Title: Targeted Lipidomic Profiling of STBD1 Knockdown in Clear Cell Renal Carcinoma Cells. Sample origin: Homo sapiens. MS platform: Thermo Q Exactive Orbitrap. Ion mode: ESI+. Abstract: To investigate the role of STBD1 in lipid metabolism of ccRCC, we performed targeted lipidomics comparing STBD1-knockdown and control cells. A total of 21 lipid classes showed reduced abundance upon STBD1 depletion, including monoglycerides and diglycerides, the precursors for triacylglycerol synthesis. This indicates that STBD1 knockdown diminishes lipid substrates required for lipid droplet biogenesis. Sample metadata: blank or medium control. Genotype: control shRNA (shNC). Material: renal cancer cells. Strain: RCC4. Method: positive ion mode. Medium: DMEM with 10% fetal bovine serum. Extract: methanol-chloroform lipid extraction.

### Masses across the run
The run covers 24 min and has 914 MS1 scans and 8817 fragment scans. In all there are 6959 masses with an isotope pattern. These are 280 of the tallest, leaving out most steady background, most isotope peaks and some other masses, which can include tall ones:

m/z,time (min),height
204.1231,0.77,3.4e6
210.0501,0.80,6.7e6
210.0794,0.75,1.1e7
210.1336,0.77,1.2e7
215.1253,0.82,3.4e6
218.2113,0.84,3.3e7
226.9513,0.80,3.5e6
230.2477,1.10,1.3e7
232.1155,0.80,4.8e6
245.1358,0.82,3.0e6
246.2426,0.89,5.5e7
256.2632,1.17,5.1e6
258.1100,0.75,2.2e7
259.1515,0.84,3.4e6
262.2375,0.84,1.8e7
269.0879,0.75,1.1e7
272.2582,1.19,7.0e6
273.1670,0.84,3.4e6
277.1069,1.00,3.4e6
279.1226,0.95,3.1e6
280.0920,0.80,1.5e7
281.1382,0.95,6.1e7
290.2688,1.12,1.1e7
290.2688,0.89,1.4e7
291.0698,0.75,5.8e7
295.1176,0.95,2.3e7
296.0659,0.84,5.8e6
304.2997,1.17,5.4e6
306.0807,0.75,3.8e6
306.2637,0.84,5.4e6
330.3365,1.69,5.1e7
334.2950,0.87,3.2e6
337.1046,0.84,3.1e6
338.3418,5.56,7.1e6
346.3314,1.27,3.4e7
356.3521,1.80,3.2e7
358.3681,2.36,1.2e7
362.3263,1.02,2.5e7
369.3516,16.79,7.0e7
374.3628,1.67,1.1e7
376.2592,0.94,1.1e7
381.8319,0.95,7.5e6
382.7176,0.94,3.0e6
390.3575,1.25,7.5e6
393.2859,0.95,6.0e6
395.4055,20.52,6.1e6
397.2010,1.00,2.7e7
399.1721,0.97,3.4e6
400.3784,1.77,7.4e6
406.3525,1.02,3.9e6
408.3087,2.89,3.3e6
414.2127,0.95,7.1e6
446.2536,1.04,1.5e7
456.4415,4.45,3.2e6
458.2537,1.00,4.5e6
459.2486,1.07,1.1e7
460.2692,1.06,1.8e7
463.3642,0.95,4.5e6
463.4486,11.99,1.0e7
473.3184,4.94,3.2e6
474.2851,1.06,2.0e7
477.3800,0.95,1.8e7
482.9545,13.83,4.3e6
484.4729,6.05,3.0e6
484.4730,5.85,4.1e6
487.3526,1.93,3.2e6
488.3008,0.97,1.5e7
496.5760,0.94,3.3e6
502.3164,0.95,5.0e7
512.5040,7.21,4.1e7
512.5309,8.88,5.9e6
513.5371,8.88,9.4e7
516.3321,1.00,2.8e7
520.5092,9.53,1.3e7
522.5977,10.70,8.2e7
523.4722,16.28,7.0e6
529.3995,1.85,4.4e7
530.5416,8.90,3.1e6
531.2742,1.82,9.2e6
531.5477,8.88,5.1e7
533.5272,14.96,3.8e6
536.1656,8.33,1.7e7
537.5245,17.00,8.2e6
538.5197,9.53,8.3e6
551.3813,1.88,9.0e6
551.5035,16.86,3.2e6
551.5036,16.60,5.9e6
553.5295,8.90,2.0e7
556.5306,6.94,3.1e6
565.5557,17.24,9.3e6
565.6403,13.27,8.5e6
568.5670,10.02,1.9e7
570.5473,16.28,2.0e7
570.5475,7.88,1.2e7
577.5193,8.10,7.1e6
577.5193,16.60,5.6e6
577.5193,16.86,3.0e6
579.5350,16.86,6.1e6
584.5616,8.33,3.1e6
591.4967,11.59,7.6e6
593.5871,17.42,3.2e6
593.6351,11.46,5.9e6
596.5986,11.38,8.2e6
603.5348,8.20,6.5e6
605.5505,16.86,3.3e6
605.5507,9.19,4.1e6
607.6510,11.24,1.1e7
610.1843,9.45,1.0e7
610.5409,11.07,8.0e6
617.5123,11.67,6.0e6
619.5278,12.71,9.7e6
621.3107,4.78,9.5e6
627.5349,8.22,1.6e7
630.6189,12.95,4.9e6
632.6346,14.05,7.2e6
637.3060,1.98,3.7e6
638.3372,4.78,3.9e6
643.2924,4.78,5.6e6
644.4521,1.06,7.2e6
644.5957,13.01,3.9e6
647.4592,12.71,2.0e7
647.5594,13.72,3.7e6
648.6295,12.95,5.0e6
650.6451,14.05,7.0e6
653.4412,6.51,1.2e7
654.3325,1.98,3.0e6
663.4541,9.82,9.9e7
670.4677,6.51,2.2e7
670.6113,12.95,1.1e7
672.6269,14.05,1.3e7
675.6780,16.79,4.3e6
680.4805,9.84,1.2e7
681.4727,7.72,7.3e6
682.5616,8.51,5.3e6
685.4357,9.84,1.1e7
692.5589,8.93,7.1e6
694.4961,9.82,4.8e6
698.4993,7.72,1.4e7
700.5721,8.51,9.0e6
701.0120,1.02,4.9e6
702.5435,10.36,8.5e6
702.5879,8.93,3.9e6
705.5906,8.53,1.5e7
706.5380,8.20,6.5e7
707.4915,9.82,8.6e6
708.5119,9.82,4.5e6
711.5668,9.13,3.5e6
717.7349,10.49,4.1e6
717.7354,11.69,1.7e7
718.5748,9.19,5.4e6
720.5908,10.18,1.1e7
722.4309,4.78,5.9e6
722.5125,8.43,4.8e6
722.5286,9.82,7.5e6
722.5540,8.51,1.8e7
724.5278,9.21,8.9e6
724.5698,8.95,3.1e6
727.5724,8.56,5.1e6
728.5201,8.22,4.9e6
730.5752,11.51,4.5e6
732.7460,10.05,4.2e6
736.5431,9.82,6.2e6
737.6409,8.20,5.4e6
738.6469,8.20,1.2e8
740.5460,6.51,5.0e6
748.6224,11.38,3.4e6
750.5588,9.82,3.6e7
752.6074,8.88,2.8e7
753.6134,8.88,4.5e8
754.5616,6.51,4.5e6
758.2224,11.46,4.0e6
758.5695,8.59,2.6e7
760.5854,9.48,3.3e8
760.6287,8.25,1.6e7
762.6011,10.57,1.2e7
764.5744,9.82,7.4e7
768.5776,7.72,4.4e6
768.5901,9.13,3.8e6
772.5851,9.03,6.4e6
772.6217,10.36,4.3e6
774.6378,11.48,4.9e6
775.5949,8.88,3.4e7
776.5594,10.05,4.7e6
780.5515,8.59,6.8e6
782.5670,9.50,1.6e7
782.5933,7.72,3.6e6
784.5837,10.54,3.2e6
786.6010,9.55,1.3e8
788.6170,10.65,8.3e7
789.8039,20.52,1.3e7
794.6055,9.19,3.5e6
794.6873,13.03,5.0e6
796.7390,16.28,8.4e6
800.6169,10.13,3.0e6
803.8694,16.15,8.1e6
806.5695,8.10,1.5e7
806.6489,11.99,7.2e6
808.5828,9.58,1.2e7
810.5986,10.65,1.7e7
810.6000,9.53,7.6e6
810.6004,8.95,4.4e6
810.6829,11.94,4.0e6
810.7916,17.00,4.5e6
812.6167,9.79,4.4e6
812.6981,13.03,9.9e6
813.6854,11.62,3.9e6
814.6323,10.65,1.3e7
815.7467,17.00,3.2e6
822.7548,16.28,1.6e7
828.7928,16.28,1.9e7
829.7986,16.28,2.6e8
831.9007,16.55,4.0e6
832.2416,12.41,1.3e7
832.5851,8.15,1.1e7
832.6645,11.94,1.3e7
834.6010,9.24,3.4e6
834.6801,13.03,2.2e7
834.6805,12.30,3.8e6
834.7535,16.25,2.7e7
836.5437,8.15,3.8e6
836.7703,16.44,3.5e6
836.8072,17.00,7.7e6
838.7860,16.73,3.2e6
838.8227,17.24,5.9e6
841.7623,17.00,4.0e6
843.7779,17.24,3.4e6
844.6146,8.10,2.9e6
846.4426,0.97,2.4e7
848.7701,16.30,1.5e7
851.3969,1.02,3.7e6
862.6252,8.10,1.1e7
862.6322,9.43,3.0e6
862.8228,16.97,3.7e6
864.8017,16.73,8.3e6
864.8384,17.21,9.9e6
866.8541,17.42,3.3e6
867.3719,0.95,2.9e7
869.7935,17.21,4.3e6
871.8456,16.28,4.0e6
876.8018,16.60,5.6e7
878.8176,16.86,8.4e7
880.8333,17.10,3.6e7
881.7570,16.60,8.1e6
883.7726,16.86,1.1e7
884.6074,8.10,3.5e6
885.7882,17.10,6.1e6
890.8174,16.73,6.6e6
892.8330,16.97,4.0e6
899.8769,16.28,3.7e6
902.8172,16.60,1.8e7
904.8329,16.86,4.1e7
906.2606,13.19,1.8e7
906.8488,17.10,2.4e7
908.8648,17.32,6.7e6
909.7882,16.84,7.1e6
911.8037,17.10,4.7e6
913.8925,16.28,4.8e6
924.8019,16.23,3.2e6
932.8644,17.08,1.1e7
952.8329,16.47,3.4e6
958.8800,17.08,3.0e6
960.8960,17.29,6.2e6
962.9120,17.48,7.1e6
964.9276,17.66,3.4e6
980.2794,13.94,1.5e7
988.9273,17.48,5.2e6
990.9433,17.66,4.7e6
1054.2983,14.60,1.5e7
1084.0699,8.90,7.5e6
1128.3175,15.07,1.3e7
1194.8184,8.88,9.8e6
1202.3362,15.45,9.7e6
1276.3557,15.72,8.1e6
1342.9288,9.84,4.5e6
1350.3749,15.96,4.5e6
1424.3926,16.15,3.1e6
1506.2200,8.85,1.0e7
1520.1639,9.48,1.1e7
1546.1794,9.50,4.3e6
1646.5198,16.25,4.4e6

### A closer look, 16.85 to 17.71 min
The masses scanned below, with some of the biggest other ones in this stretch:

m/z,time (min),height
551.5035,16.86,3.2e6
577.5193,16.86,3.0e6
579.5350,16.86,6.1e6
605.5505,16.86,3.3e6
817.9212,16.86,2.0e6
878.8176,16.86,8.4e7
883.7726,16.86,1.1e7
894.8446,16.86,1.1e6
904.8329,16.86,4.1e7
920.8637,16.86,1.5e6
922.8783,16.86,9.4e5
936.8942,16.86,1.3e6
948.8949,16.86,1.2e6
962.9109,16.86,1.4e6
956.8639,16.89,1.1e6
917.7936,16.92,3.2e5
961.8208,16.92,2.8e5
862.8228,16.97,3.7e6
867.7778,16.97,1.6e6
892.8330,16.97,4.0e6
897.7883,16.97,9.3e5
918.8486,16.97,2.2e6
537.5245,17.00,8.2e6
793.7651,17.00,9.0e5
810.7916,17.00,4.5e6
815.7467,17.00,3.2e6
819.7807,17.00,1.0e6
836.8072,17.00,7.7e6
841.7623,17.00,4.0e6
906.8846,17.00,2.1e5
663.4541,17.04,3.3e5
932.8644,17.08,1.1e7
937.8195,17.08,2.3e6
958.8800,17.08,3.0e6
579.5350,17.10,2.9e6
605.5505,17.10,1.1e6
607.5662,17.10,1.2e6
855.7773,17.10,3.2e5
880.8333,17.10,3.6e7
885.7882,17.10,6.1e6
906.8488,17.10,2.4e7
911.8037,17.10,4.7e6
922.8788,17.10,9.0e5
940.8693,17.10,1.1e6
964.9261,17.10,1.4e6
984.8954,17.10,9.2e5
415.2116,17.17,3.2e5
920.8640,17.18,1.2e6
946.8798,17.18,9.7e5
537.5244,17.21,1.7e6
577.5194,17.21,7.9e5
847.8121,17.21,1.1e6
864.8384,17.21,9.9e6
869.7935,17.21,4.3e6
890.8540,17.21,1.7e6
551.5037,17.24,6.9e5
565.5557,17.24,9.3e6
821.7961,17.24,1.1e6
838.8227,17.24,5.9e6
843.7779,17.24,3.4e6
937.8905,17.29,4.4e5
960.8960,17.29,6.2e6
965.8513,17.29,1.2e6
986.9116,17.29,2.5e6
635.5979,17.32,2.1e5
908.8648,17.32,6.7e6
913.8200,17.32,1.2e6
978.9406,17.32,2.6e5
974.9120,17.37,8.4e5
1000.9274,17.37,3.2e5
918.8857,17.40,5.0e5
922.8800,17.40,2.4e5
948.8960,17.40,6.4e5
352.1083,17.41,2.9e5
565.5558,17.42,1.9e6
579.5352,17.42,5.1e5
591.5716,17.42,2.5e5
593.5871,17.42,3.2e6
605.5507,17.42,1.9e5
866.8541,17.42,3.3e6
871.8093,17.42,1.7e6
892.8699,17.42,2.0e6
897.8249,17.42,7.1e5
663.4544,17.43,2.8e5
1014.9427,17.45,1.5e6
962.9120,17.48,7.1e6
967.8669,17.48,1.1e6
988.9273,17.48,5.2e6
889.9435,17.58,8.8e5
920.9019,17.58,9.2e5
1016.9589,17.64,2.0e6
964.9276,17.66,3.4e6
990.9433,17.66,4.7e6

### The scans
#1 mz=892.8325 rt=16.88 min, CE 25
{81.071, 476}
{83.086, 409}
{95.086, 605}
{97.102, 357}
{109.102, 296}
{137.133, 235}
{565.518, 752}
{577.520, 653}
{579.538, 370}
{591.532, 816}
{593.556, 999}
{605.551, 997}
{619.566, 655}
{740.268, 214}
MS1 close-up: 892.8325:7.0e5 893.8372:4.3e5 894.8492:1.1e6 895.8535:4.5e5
[M+NH4]+ of TG 53:1, C56H106O6 (rule-based lipid annotation).
Assigned peaks: m/z 579.538 C37H71O4+; m/z 137.133 C10H17+; m/z 109.102 C8H13+; m/z 97.102 C7H13+; m/z 95.086 C7H11+; m/z 83.086 C6H11+; m/z 81.071 C6H9+

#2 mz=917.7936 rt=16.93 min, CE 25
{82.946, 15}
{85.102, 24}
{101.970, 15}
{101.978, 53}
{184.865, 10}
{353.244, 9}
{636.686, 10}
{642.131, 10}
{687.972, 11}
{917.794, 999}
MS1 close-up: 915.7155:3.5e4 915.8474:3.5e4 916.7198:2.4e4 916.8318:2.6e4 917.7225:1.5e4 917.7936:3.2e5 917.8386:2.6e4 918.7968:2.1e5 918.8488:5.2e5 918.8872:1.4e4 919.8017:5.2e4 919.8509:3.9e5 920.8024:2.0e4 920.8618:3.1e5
Composition C59H106NaO5+; not identified further. Another ion of the same compound would help confirm this.

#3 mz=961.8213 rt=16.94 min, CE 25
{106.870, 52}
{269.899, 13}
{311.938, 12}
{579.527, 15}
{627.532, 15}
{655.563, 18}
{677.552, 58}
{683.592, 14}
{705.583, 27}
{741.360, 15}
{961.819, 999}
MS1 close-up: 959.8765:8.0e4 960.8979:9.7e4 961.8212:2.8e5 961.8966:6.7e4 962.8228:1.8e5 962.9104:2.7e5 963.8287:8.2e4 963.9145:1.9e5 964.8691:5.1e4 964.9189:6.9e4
Composition C61H110NaO6+; not identified further. Another ion of the same compound would help confirm this.

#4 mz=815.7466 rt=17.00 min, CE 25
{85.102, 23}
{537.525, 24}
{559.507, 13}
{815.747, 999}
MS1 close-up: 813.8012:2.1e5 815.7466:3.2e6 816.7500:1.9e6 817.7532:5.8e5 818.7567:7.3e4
Ion formula probably C51H100NaO5+.

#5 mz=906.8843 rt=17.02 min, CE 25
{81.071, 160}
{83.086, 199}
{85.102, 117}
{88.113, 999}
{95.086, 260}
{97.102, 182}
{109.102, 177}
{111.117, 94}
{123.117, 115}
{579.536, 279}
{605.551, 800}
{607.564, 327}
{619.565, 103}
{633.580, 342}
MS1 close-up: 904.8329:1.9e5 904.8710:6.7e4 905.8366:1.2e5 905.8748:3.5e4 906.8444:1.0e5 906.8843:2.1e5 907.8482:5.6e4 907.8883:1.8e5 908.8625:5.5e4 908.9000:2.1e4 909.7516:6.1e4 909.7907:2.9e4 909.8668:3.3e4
Low-mass fragments fit 123.117 C9H15+, 111.117 C8H15+, 109.102 C8H13+, 97.102 C7H13+, 95.086 C7H11+, 88.113 C5H14N+, 85.102 C6H13+, 83.086 C6H11+, 81.071 C6H9+. No confident formula. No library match.

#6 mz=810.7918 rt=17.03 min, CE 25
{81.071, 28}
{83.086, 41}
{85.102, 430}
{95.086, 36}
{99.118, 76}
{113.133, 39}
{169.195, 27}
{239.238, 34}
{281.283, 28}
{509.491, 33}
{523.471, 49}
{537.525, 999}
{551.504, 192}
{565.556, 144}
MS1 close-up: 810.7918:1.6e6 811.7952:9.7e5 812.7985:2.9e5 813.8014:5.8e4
Appears at about the same time as scan 4, and together they fit one molecule, C51H100O5, as [M+Na]+ there and [M+NH4]+ here. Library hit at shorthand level: TG O-48:0 | C51H100O5 | [M+NH4]+.
Assigned peaks: m/z 239.238 C16H31O+; m/z 169.195 C12H25+; m/z 113.133 C8H17+; m/z 99.118 C7H15+; m/z 95.086 C7H11+; m/z 85.102 C6H13+; m/z 83.086 C6H11+

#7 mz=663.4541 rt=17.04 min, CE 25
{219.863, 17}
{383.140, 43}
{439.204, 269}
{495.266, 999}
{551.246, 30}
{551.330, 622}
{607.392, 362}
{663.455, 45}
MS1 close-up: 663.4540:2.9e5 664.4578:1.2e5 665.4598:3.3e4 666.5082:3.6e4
[M+H]+, C42H63O4P, CC(C)(C)c1ccc(OP(=O)(Oc2ccc(C(C)(C)C)cc2C(C)(C)C)Oc2ccc(C(C)(C)C)cc2C(C)(C)C)c(C(C)(C)C)c1, Tris(2,4-di-tert-butylphenyl)phosphate [level 2].
Assigned peaks: m/z 663.455 precursor; m/z 551.330 C34H48O4P+; m/z 439.204 C26H32O4P+

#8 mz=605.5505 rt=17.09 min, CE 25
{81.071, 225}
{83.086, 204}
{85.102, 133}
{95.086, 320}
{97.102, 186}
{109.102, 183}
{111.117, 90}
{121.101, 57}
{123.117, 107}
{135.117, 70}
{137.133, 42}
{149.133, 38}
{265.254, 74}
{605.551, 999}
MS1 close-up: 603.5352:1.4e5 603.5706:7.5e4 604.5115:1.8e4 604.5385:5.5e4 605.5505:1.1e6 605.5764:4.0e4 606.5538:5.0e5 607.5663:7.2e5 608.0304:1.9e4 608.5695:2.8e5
Composition C39H73O4+; not identified further.
Assigned peaks: m/z 605.551 precursor; m/z 265.254 C18H33O+; m/z 149.133 C11H17+; m/z 137.133 C10H17+; m/z 135.117 C10H15+; m/z 123.117 C9H15+; m/z 121.101 C9H13+; m/z 111.117 C8H15+; m/z 109.102 C8H13+; m/z 97.102 C7H13+; m/z 95.086 C7H11+; m/z 85.102 C6H13+; m/z 83.086 C6H11+; m/z 81.071 C6H9+

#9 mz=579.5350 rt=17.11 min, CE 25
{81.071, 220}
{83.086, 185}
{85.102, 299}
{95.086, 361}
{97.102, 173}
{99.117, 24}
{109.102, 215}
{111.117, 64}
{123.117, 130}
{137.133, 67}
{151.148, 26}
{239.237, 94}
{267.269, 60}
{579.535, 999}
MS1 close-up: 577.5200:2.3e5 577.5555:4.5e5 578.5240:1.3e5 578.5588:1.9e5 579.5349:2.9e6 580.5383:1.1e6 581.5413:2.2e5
Composition C37H71O4+; not identified further.
Assigned peaks: m/z 579.535 precursor; m/z 151.148 C11H19+; m/z 137.133 C10H17+; m/z 123.117 C9H15+; m/z 111.117 C8H15+; m/z 109.102 C8H13+; m/z 99.117 C7H15+; m/z 97.102 C7H13+; m/z 95.086 C7H11+; m/z 85.102 C6H13+; m/z 83.086 C6H11+; m/z 81.071 C6H9+

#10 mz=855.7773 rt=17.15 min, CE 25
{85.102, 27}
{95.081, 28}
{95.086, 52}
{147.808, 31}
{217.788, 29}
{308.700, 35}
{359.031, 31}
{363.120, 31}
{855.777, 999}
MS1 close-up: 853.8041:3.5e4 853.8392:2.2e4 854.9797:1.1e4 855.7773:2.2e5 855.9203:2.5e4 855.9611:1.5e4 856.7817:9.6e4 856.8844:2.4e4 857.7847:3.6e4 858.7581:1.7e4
Composition C54H104NaO5+; not identified further. Another ion of the same compound would help confirm this.

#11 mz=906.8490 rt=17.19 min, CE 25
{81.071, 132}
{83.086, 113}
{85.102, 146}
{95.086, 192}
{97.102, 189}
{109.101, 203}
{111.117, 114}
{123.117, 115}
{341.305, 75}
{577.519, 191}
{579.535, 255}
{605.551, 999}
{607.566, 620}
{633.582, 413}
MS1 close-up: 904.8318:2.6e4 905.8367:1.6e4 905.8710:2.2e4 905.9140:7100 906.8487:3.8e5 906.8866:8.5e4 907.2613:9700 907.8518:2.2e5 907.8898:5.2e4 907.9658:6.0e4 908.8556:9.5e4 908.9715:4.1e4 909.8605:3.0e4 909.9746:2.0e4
[M+NH4]+ of TG 54:1, C57H108O6 (rule-based lipid annotation). Only the total of carbons and double bonds is known.
Assigned peaks: m/z 123.117 C9H15+; m/z 111.117 C8H15+; m/z 109.101 C8H13+; m/z 97.102 C7H13+; m/z 95.086 C7H11+; m/z 85.102 C6H13+; m/z 83.086 C6H11+; m/z 81.071 C6H9+

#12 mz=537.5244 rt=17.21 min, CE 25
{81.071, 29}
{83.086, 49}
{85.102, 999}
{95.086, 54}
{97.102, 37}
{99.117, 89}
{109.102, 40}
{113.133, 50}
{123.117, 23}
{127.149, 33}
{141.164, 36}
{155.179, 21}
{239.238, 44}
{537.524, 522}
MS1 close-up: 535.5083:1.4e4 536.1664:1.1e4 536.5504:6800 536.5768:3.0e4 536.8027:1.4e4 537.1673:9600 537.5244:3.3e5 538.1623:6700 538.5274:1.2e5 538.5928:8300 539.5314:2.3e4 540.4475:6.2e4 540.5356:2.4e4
Precursor ion composition C35H69O3+; no structure assigned.
Assigned peaks: m/z 537.524 precursor; m/z 239.238 C16H31O+; m/z 113.133 C8H17+; m/z 109.102 C8H13+; m/z 99.117 C7H15+; m/z 95.086 C7H11+; m/z 85.102 C6H13+; m/z 83.086 C6H11+

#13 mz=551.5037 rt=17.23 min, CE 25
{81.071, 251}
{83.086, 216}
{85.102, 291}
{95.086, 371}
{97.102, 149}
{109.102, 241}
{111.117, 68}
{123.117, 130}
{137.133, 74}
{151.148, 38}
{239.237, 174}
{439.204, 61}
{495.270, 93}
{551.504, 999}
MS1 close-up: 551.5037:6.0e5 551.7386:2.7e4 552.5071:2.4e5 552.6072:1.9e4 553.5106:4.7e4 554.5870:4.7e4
Composition C35H67O4+; not identified further.
Assigned peaks: m/z 551.504 precursor; m/z 239.237 C16H31O+; m/z 151.148 C11H19+; m/z 137.133 C10H17+; m/z 123.117 C9H15+; m/z 111.117 C8H15+; m/z 109.102 C8H13+; m/z 97.102 C7H13+; m/z 95.086 C7H11+; m/z 85.102 C6H13+; m/z 83.086 C6H11+; m/z 81.071 C6H9+

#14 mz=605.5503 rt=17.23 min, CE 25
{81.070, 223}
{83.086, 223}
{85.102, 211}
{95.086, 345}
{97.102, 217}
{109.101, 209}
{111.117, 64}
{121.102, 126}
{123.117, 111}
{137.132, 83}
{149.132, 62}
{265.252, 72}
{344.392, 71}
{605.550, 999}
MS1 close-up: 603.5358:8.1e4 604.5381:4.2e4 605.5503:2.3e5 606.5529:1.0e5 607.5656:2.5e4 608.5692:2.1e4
Composition C39H73O4+; not identified further.
Assigned peaks: m/z 605.550 precursor; m/z 137.132 C10H17+; m/z 123.117 C9H15+; m/z 121.102 C9H13+; m/z 111.117 C8H15+; m/z 109.101 C8H13+; m/z 97.102 C7H13+; m/z 95.086 C7H11+; m/z 85.102 C6H13+; m/z 83.086 C6H11+; m/z 81.070 C6H9+

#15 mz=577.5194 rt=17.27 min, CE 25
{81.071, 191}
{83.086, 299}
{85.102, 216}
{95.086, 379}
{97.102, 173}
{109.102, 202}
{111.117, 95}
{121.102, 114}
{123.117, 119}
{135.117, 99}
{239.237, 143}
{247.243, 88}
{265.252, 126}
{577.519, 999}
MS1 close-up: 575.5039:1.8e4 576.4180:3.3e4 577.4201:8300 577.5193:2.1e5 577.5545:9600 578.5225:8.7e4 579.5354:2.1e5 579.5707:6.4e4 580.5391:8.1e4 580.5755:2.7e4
Composition C37H69O4+; not identified further. Class: Glycerolipids.
Assigned peaks: m/z 577.519 precursor; m/z 247.243 C18H31+; m/z 135.117 C10H15+; m/z 123.117 C9H15+; m/z 121.102 C9H13+; m/z 111.117 C8H15+; m/z 109.102 C8H13+; m/z 97.102 C7H13+; m/z 95.086 C7H11+; m/z 85.102 C6H13+; m/z 83.086 C6H11+; m/z 81.071 C6H9+

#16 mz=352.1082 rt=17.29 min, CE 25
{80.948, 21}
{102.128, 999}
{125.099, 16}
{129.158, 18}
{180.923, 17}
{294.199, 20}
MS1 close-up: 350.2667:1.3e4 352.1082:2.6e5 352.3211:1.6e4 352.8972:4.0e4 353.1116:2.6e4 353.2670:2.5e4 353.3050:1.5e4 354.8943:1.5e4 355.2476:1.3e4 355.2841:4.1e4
Low-mass fragments fit 102.128 C6H16N+. Formula candidates: C9H22NO13+ 0.22. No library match.

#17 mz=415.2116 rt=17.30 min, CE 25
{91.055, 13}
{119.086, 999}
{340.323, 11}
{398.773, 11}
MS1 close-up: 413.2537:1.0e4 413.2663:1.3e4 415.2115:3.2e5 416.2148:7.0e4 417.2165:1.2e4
Composition C24H31O6+; not identified further.
Assigned peaks: m/z 119.086 C9H11+
Ranked candidates for C24H32O7 [M+H-H2O]+: Schizandrin, COc1cc2c(c(OC)c1OC)-c1c(cc(OC)c(OC)c1OC)CC(C)(O)C(C)C2: 0.27; none of these: 0.73

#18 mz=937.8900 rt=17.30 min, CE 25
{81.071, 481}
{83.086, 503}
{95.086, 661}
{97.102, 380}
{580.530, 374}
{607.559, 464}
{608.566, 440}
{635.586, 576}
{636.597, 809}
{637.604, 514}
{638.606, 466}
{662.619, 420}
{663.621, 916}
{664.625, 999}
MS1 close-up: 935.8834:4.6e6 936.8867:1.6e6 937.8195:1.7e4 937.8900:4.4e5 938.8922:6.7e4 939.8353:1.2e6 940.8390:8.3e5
Composition C58H117N2O6+; not identified further. Another ion of the same compound would help confirm this.
Assigned peaks: m/z 636.597 C40H78NO4+; m/z 608.566 C38H74NO4+; m/z 97.102 C7H13+; m/z 95.086 C7H11+; m/z 83.086 C6H11+; m/z 81.071 C6H9+

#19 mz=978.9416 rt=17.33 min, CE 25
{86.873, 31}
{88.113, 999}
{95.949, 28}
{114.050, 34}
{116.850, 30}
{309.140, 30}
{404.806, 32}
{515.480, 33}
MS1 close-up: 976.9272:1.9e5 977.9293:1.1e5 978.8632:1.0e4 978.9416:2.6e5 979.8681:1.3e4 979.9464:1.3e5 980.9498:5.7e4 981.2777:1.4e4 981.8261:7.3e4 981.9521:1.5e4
Ion formula probably C62H124NO6+.

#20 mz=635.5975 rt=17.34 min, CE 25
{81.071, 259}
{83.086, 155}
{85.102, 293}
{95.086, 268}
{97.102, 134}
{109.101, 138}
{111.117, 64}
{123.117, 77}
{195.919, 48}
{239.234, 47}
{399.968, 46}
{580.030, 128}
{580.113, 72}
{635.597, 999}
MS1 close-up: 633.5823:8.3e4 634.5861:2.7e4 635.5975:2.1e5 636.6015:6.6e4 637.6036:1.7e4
Composition C41H79O4+; not identified further. Class: Glycerolipids.
Assigned peaks: m/z 635.597 precursor; m/z 123.117 C9H15+; m/z 111.117 C8H15+; m/z 109.101 C8H13+; m/z 97.102 C7H13+; m/z 95.086 C7H11+; m/z 85.102 C6H13+; m/z 83.086 C6H11+; m/z 81.071 C6H9+

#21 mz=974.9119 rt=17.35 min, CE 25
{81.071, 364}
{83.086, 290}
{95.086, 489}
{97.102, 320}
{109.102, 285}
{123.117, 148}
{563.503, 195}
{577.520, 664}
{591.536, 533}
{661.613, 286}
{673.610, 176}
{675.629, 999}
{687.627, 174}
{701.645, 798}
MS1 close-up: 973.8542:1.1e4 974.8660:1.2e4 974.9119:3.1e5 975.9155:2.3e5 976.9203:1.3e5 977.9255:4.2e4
triacylglycerol; TG 59:2; C62H116O6; [M+NH4]+. Only the total of carbons and double bonds is known.
Assigned peaks: m/z 591.536 C38H71O4+; m/z 577.520 C37H69O4+; m/z 123.117 C9H15+; m/z 109.102 C8H13+; m/z 97.102 C7H13+; m/z 95.086 C7H11+; m/z 83.086 C6H11+; m/z 81.071 C6H9+

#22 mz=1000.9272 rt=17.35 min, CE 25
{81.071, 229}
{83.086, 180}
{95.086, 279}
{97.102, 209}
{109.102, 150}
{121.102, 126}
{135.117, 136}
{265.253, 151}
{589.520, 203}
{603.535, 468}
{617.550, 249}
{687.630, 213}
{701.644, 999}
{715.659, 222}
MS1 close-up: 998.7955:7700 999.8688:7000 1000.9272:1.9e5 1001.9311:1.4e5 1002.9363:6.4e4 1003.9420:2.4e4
Lipid: TG 61:3 (C64H118O6, [M+NH4]+).
Assigned peaks: m/z 687.630 C45H83O4+; m/z 135.117 C10H15+; m/z 121.102 C9H13+; m/z 109.102 C8H13+; m/z 97.102 C7H13+; m/z 95.086 C7H11+; m/z 83.086 C6H11+; m/z 81.071 C6H9+

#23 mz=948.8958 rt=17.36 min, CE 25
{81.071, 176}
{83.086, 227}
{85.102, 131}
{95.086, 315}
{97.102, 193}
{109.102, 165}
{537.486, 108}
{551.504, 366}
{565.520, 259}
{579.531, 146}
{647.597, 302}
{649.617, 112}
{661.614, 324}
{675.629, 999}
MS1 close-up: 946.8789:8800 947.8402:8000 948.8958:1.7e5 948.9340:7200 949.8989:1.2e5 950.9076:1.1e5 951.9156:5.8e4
triacylglycerol; TG 57:1; C60H114O6; [M+NH4]+. Sum composition; the individual chains are not resolved.
Assigned peaks: m/z 661.614 C43H81O4+; m/z 649.617 C42H81O4+; m/z 565.520 C36H69O4+; m/z 551.504 C35H67O4+; m/z 109.102 C8H13+; m/z 97.102 C7H13+; m/z 95.086 C7H11+; m/z 85.102 C6H13+; m/z 83.086 C6H11+; m/z 81.071 C6H9+

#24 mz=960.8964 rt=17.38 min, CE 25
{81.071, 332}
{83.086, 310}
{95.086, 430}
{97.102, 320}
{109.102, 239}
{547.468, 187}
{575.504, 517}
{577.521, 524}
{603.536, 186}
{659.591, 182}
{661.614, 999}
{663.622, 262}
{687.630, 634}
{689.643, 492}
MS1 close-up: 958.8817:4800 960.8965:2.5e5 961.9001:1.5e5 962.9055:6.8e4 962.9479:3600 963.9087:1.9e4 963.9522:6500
[M+NH4]+ of TG 58:2, C61H114O6 (rule-based lipid annotation).
Assigned peaks: m/z 687.630 C45H83O4+; m/z 603.536 C39H71O4+; m/z 577.521 C37H69O4+; m/z 109.102 C8H13+; m/z 97.102 C7H13+; m/z 95.086 C7H11+; m/z 83.086 C6H11+; m/z 81.071 C6H9+

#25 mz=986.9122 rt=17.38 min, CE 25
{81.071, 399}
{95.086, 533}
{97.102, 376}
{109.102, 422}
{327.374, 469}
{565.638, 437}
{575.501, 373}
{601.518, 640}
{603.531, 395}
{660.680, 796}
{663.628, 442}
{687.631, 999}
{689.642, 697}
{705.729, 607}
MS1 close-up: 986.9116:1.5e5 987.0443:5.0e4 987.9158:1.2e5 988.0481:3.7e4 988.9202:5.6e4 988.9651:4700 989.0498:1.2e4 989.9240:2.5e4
Composition C63H120NO6+; not identified further.
Assigned peaks: m/z 705.729 C51H93+; m/z 687.631 C45H83O4+; m/z 109.102 C8H13+; m/z 97.102 C7H13+; m/z 95.086 C7H11+; m/z 81.071 C6H9+

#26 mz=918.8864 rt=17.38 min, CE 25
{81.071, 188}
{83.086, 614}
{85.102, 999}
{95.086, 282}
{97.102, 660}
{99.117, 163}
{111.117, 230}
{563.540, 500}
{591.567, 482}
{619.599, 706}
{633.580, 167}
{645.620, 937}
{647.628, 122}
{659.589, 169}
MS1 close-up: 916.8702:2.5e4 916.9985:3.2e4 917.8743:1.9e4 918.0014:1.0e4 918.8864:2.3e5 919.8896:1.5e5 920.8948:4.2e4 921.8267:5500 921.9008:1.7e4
C59H116NO5+; most likely C59H112O5 as [M+NH4]+. No structure assigned.
Assigned peaks: m/z 645.620 C43H81O3+; m/z 111.117 C8H15+; m/z 99.117 C7H15+; m/z 97.102 C7H13+; m/z 95.086 C7H11+; m/z 85.102 C6H13+; m/z 83.086 C6H11+; m/z 81.071 C6H9+

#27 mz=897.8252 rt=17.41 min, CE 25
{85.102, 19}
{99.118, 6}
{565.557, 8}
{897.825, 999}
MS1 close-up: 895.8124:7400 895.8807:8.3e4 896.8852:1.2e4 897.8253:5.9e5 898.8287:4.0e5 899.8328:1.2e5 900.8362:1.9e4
Ion formula probably C57H110NaO5+.
Assigned peaks: m/z 897.825 precursor; m/z 565.557 C37H73O3+; m/z 99.118 C7H15+; m/z 85.102 C6H13+

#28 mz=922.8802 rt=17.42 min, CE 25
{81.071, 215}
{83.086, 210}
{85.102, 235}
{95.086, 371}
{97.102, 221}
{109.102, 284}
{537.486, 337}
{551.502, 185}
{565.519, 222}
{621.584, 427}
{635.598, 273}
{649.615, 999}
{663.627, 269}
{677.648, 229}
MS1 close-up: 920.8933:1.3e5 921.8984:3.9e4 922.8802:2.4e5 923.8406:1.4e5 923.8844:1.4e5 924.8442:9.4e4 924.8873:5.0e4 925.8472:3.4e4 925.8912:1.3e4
[M+NH4]+ of TG 55:0, C58H112O6 (rule-based lipid annotation).
Assigned peaks: m/z 677.648 C44H85O4+; m/z 649.615 C42H81O4+; m/z 621.584 C40H77O4+; m/z 109.102 C8H13+; m/z 97.102 C7H13+; m/z 95.086 C7H11+; m/z 85.102 C6H13+; m/z 83.086 C6H11+; m/z 81.071 C6H9+

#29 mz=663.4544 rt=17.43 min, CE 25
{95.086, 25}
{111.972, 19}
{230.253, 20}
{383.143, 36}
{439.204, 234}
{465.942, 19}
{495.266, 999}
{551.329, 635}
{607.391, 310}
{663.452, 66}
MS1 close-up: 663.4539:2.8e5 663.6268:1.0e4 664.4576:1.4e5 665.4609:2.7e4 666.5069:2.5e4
Level 2: Tris(2,4-di-tert-butylphenyl)phosphate | C42H63O4P | [M+H]+ | CC(C)(C)c1ccc(OP(=O)(Oc2ccc(C(C)(C)C)cc2C(C)(C)C)Oc2ccc(C(C)(C)C)cc2C(C)(C)C)c(C(C)(C)C)c1.
Assigned peaks: m/z 663.452 precursor; m/z 551.329 C34H48O4P+; m/z 439.204 C26H32O4P+; m/z 383.143 C22H24O4P+

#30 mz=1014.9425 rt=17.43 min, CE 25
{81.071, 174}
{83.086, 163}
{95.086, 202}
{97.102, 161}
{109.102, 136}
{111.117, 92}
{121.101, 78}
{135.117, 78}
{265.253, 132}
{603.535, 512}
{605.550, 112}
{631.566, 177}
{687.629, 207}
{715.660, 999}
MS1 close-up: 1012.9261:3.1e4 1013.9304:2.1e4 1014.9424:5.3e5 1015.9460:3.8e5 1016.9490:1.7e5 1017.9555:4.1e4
triacylglycerol; TG 62:3; C65H120O6; [M+NH4]+.
Assigned peaks: m/z 135.117 C10H15+; m/z 121.101 C9H13+; m/z 111.117 C8H15+; m/z 109.102 C8H13+; m/z 97.102 C7H13+; m/z 95.086 C7H11+; m/z 83.086 C6H11+; m/z 81.071 C6H9+

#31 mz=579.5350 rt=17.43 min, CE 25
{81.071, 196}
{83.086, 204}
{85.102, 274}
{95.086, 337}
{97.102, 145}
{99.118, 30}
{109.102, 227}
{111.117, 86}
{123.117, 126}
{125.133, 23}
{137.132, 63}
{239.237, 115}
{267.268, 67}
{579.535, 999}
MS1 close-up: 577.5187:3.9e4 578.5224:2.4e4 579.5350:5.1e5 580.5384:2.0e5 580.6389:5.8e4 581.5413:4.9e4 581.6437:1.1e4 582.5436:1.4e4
Composition C37H71O4+; not identified further.
Assigned peaks: m/z 579.535 precursor; m/z 137.132 C10H17+; m/z 125.133 C9H17+; m/z 123.117 C9H15+; m/z 111.117 C8H15+; m/z 109.102 C8H13+; m/z 99.118 C7H15+; m/z 97.102 C7H13+; m/z 95.086 C7H11+; m/z 85.102 C6H13+; m/z 83.086 C6H11+; m/z 81.071 C6H9+

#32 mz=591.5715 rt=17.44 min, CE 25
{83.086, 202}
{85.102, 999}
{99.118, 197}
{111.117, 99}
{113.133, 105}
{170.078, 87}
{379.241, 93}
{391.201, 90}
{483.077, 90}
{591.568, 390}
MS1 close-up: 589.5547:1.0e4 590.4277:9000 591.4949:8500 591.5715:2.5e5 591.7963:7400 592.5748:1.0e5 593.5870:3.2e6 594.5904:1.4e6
Precursor ion composition C39H75O3+; no structure assigned.
Assigned peaks: m/z 591.568 precursor; m/z 113.133 C8H17+; m/z 111.117 C8H15+; m/z 99.118 C7H15+; m/z 85.102 C6H13+; m/z 83.086 C6H11+

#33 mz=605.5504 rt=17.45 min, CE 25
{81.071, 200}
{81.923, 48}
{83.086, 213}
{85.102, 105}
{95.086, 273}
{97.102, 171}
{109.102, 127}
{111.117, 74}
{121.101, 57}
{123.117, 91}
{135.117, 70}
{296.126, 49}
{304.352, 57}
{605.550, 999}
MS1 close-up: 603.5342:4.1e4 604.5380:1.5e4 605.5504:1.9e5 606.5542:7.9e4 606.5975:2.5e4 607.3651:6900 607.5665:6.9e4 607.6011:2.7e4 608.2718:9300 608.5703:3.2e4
Composition C39H73O4+; not identified further. Class: Glycerolipids.
Assigned peaks: m/z 605.550 precursor; m/z 135.117 C10H15+; m/z 123.117 C9H15+; m/z 121.101 C9H13+; m/z 111.117 C8H15+; m/z 109.102 C8H13+; m/z 97.102 C7H13+; m/z 95.086 C7H11+; m/z 85.102 C6H13+; m/z 83.086 C6H11+; m/z 81.071 C6H9+

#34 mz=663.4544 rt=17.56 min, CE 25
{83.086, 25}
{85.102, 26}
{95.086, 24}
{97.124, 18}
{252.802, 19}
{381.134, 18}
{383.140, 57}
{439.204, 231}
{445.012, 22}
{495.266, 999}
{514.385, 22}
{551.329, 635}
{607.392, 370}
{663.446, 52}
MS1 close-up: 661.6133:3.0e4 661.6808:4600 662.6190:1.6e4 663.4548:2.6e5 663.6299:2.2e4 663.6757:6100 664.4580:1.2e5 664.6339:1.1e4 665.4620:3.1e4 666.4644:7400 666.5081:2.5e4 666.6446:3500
Neutral formula C42H63O4P ([M+H]+); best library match Tris(2,4-di-tert-butylphenyl)phosphate, SMILES CC(C)(C)c1ccc(OP(=O)(Oc2ccc(C(C)(C)C)cc2C(C)(C)C)Oc2ccc(C(C)(C)C)cc2C(C)(C)C)c(C(C)(C)C)c1.
Assigned peaks: m/z 607.392 C38H56O4P+ loss of C4H8; m/z 551.329 C34H48O4P+; m/z 439.204 C26H32O4P+

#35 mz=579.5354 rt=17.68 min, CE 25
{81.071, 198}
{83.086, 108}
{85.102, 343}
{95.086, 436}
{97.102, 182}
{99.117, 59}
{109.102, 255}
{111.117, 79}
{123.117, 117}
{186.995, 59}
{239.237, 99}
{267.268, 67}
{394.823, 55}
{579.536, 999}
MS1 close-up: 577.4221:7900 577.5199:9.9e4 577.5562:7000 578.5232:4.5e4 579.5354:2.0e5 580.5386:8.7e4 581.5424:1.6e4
Composition C37H71O4+; not identified further.
Assigned peaks: m/z 579.536 precursor; m/z 239.237 C16H31O+; m/z 123.117 C9H15+; m/z 111.117 C8H15+; m/z 109.102 C8H13+; m/z 99.117 C7H15+; m/z 97.102 C7H13+; m/z 95.086 C7H11+; m/z 85.102 C6H13+; m/z 83.086 C6H11+; m/z 81.071 C6H9+

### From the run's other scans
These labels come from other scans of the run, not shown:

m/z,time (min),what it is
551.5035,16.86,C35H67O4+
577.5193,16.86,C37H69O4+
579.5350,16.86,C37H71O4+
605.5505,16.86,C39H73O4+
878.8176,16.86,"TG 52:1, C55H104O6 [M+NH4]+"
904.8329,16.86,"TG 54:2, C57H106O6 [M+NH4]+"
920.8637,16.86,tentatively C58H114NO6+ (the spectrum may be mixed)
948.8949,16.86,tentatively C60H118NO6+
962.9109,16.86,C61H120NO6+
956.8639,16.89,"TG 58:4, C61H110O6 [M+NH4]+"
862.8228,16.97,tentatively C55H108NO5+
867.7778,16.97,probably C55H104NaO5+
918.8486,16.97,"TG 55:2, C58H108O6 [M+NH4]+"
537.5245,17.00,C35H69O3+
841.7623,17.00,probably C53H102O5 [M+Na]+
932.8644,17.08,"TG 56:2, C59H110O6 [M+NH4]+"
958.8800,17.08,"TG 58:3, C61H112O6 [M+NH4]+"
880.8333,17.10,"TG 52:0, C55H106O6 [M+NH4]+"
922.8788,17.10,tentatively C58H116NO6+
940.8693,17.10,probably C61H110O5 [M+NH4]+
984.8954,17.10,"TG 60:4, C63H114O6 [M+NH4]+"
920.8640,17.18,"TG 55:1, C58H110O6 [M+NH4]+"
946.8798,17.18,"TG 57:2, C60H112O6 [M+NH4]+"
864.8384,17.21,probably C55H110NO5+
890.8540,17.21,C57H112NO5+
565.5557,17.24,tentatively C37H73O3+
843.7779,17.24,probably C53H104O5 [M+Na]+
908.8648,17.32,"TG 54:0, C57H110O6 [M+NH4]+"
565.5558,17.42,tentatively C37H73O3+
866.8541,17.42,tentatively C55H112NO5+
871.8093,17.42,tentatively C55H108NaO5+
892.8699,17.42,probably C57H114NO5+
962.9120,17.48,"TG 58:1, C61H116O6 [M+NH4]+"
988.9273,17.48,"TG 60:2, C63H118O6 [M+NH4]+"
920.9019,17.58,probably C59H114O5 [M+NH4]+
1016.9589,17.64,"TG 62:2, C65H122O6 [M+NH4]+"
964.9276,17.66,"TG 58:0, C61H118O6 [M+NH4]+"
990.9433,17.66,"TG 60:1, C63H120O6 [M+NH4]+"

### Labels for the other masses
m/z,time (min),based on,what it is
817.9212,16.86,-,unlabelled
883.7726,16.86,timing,probably [M+Na]+ of the molecule that gives 878.8176 (TG 52:1)
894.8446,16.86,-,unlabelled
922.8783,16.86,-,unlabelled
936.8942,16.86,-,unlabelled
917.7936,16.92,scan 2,probably C59H106NaO5+
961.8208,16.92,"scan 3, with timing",probably [M+Na]+ of the molecule that gives 956.8639 (TG 58:4)
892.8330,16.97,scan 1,"TG 53:1, C56H106O6 [M+NH4]+"
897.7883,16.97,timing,probably [M+Na]+ of the molecule that gives 892.8330 (TG 53:1)
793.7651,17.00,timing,probably [M+H]+ of the molecule that gives 810.7916 (putatively TG O-48:0)
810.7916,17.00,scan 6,"putatively TG O-48:0, C51H100O5 [M+NH4]+"
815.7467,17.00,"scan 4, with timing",probably [M+Na]+ of the molecule that gives 810.7916 (putatively TG O-48:0)
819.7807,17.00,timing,probably [M+H]+ of the molecule that gives 841.7623 (C53H102O5)
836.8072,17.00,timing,probably [M+NH4]+ of the molecule that gives 841.7623 (C53H102O5)
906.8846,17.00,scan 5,unlabelled
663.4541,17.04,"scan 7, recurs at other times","putatively Tris(2,4-di-tert-butylphenyl)phosphate, C42H63O4P [M+H]+, usually a lab contaminant (perhaps background, or a peak's tail)"
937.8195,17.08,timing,probably [M+Na]+ of the molecule that gives 932.8644 (TG 56:2)
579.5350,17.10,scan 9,C37H71O4+
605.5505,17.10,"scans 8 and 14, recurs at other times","C39H73O4+ (perhaps background, or a peak's tail)"
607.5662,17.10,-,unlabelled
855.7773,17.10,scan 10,probably C54H104NaO5+
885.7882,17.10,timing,probably [M+Na]+ of the molecule that gives 880.8333 (TG 52:0)
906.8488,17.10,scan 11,"TG 54:1, C57H108O6 [M+NH4]+"
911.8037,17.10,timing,probably [M+Na]+ of the molecule that gives 906.8488 (TG 54:1)
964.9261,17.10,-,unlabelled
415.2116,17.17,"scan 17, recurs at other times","C24H31O6+ (perhaps background, or a peak's tail)"
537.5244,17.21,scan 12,C35H69O3+
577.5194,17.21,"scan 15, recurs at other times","C37H69O4+ (perhaps background, or a peak's tail)"
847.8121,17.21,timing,probably [M+H]+ of the molecule that gives 864.8384 (C55H106O5)
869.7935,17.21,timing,probably [M+Na]+ of the molecule that gives 864.8384 (C55H106O5)
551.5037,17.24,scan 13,C35H67O4+
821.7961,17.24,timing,probably [M+H]+ of the molecule that gives 843.7779 (C53H104O5)
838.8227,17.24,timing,probably [M+NH4]+ of the molecule that gives 843.7779 (C53H104O5)
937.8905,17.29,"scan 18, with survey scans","probably an isotope peak of 934.8803, and not the ion that its scan alone suggests"
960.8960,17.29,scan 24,"TG 58:2, C61H114O6 [M+NH4]+"
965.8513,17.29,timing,probably [M+Na]+ of the molecule that gives 960.8960 (TG 58:2)
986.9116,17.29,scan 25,C63H120NO6+
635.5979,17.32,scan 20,C41H79O4+
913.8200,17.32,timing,probably [M+Na]+ of the molecule that gives 908.8648 (TG 54:0)
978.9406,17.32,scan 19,tentatively C62H124NO6+
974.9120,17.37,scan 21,"TG 59:2, C62H116O6 [M+NH4]+"
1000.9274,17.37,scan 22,"TG 61:3, C64H118O6 [M+NH4]+"
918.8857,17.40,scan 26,probably C59H112O5 [M+NH4]+
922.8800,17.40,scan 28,"TG 55:0, C58H112O6 [M+NH4]+"
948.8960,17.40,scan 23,"TG 57:1, C60H114O6 [M+NH4]+"
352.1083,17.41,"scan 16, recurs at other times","unlabelled (perhaps background, or a peak's tail)"
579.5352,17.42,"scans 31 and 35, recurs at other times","C37H71O4+ (perhaps background, or a peak's tail)"
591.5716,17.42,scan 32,C39H75O3+
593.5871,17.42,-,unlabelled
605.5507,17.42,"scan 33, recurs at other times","C39H73O4+ (perhaps background, or a peak's tail)"
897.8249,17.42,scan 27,tentatively C57H110NaO5+
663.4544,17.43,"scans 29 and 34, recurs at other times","putatively Tris(2,4-di-tert-butylphenyl)phosphate, C42H63O4P [M+H]+, usually a lab contaminant (perhaps background, or a peak's tail)"
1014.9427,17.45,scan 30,"TG 62:3, C65H120O6 [M+NH4]+"
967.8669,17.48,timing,probably [M+Na]+ of the molecule that gives 962.9120 (TG 58:1)
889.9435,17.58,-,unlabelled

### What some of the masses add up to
- At 16.86 min, 2 masses probably come from one molecule, TG 52:1 (C55H104O6): 878.8176 [M+NH4]+ and 883.7726 [M+Na]+.
- At 16.89 min, 2 masses probably come from one molecule, TG 58:4 (C61H110O6): 956.8639 [M+NH4]+ and 961.8208 [M+Na]+.
- At 16.97 min, 2 masses probably come from one molecule, TG 53:1 (C56H106O6): 892.8330 [M+NH4]+ and 897.7883 [M+Na]+.
- At 17.00 min, 3 masses probably come from one molecule, putatively TG O-48:0 (C51H100O5): 810.7916 [M+NH4]+, 793.7651 [M+H]+ and 815.7467 [M+Na]+.
- At 17.00 min, 3 masses probably come from one molecule, C53H102O5: 841.7623 [M+Na]+, 819.7807 [M+H]+ and 836.8072 [M+NH4]+.
- At 17.08 min, 2 masses probably come from one molecule, TG 56:2 (C59H110O6): 932.8644 [M+NH4]+ and 937.8195 [M+Na]+.
- At 17.10 min, 2 masses probably come from one molecule, TG 54:1 (C57H108O6): 906.8488 [M+NH4]+ and 911.8037 [M+Na]+.
- At 17.10 min, 2 masses probably come from one molecule, TG 52:0 (C55H106O6): 880.8333 [M+NH4]+ and 885.7882 [M+Na]+.
- At 17.21 min, 3 masses probably come from one molecule, C55H106O5: 864.8384 [M+NH4]+, 847.8121 [M+H]+ and 869.7935 [M+Na]+.
- At 17.24 min, 3 masses probably come from one molecule, C53H104O5: 843.7779 [M+Na]+, 821.7961 [M+H]+ and 838.8227 [M+NH4]+.
- At 17.29 min, 2 masses probably come from one molecule, TG 58:2 (C61H114O6): 960.8960 [M+NH4]+ and 965.8513 [M+Na]+.
- At 17.32 min, 2 masses probably come from one molecule, TG 54:0 (C57H110O6): 908.8648 [M+NH4]+ and 913.8200 [M+Na]+.
- At 17.48 min, 2 masses probably come from one molecule, TG 58:1 (C61H116O6): 962.9120 [M+NH4]+ and 967.8669 [M+Na]+.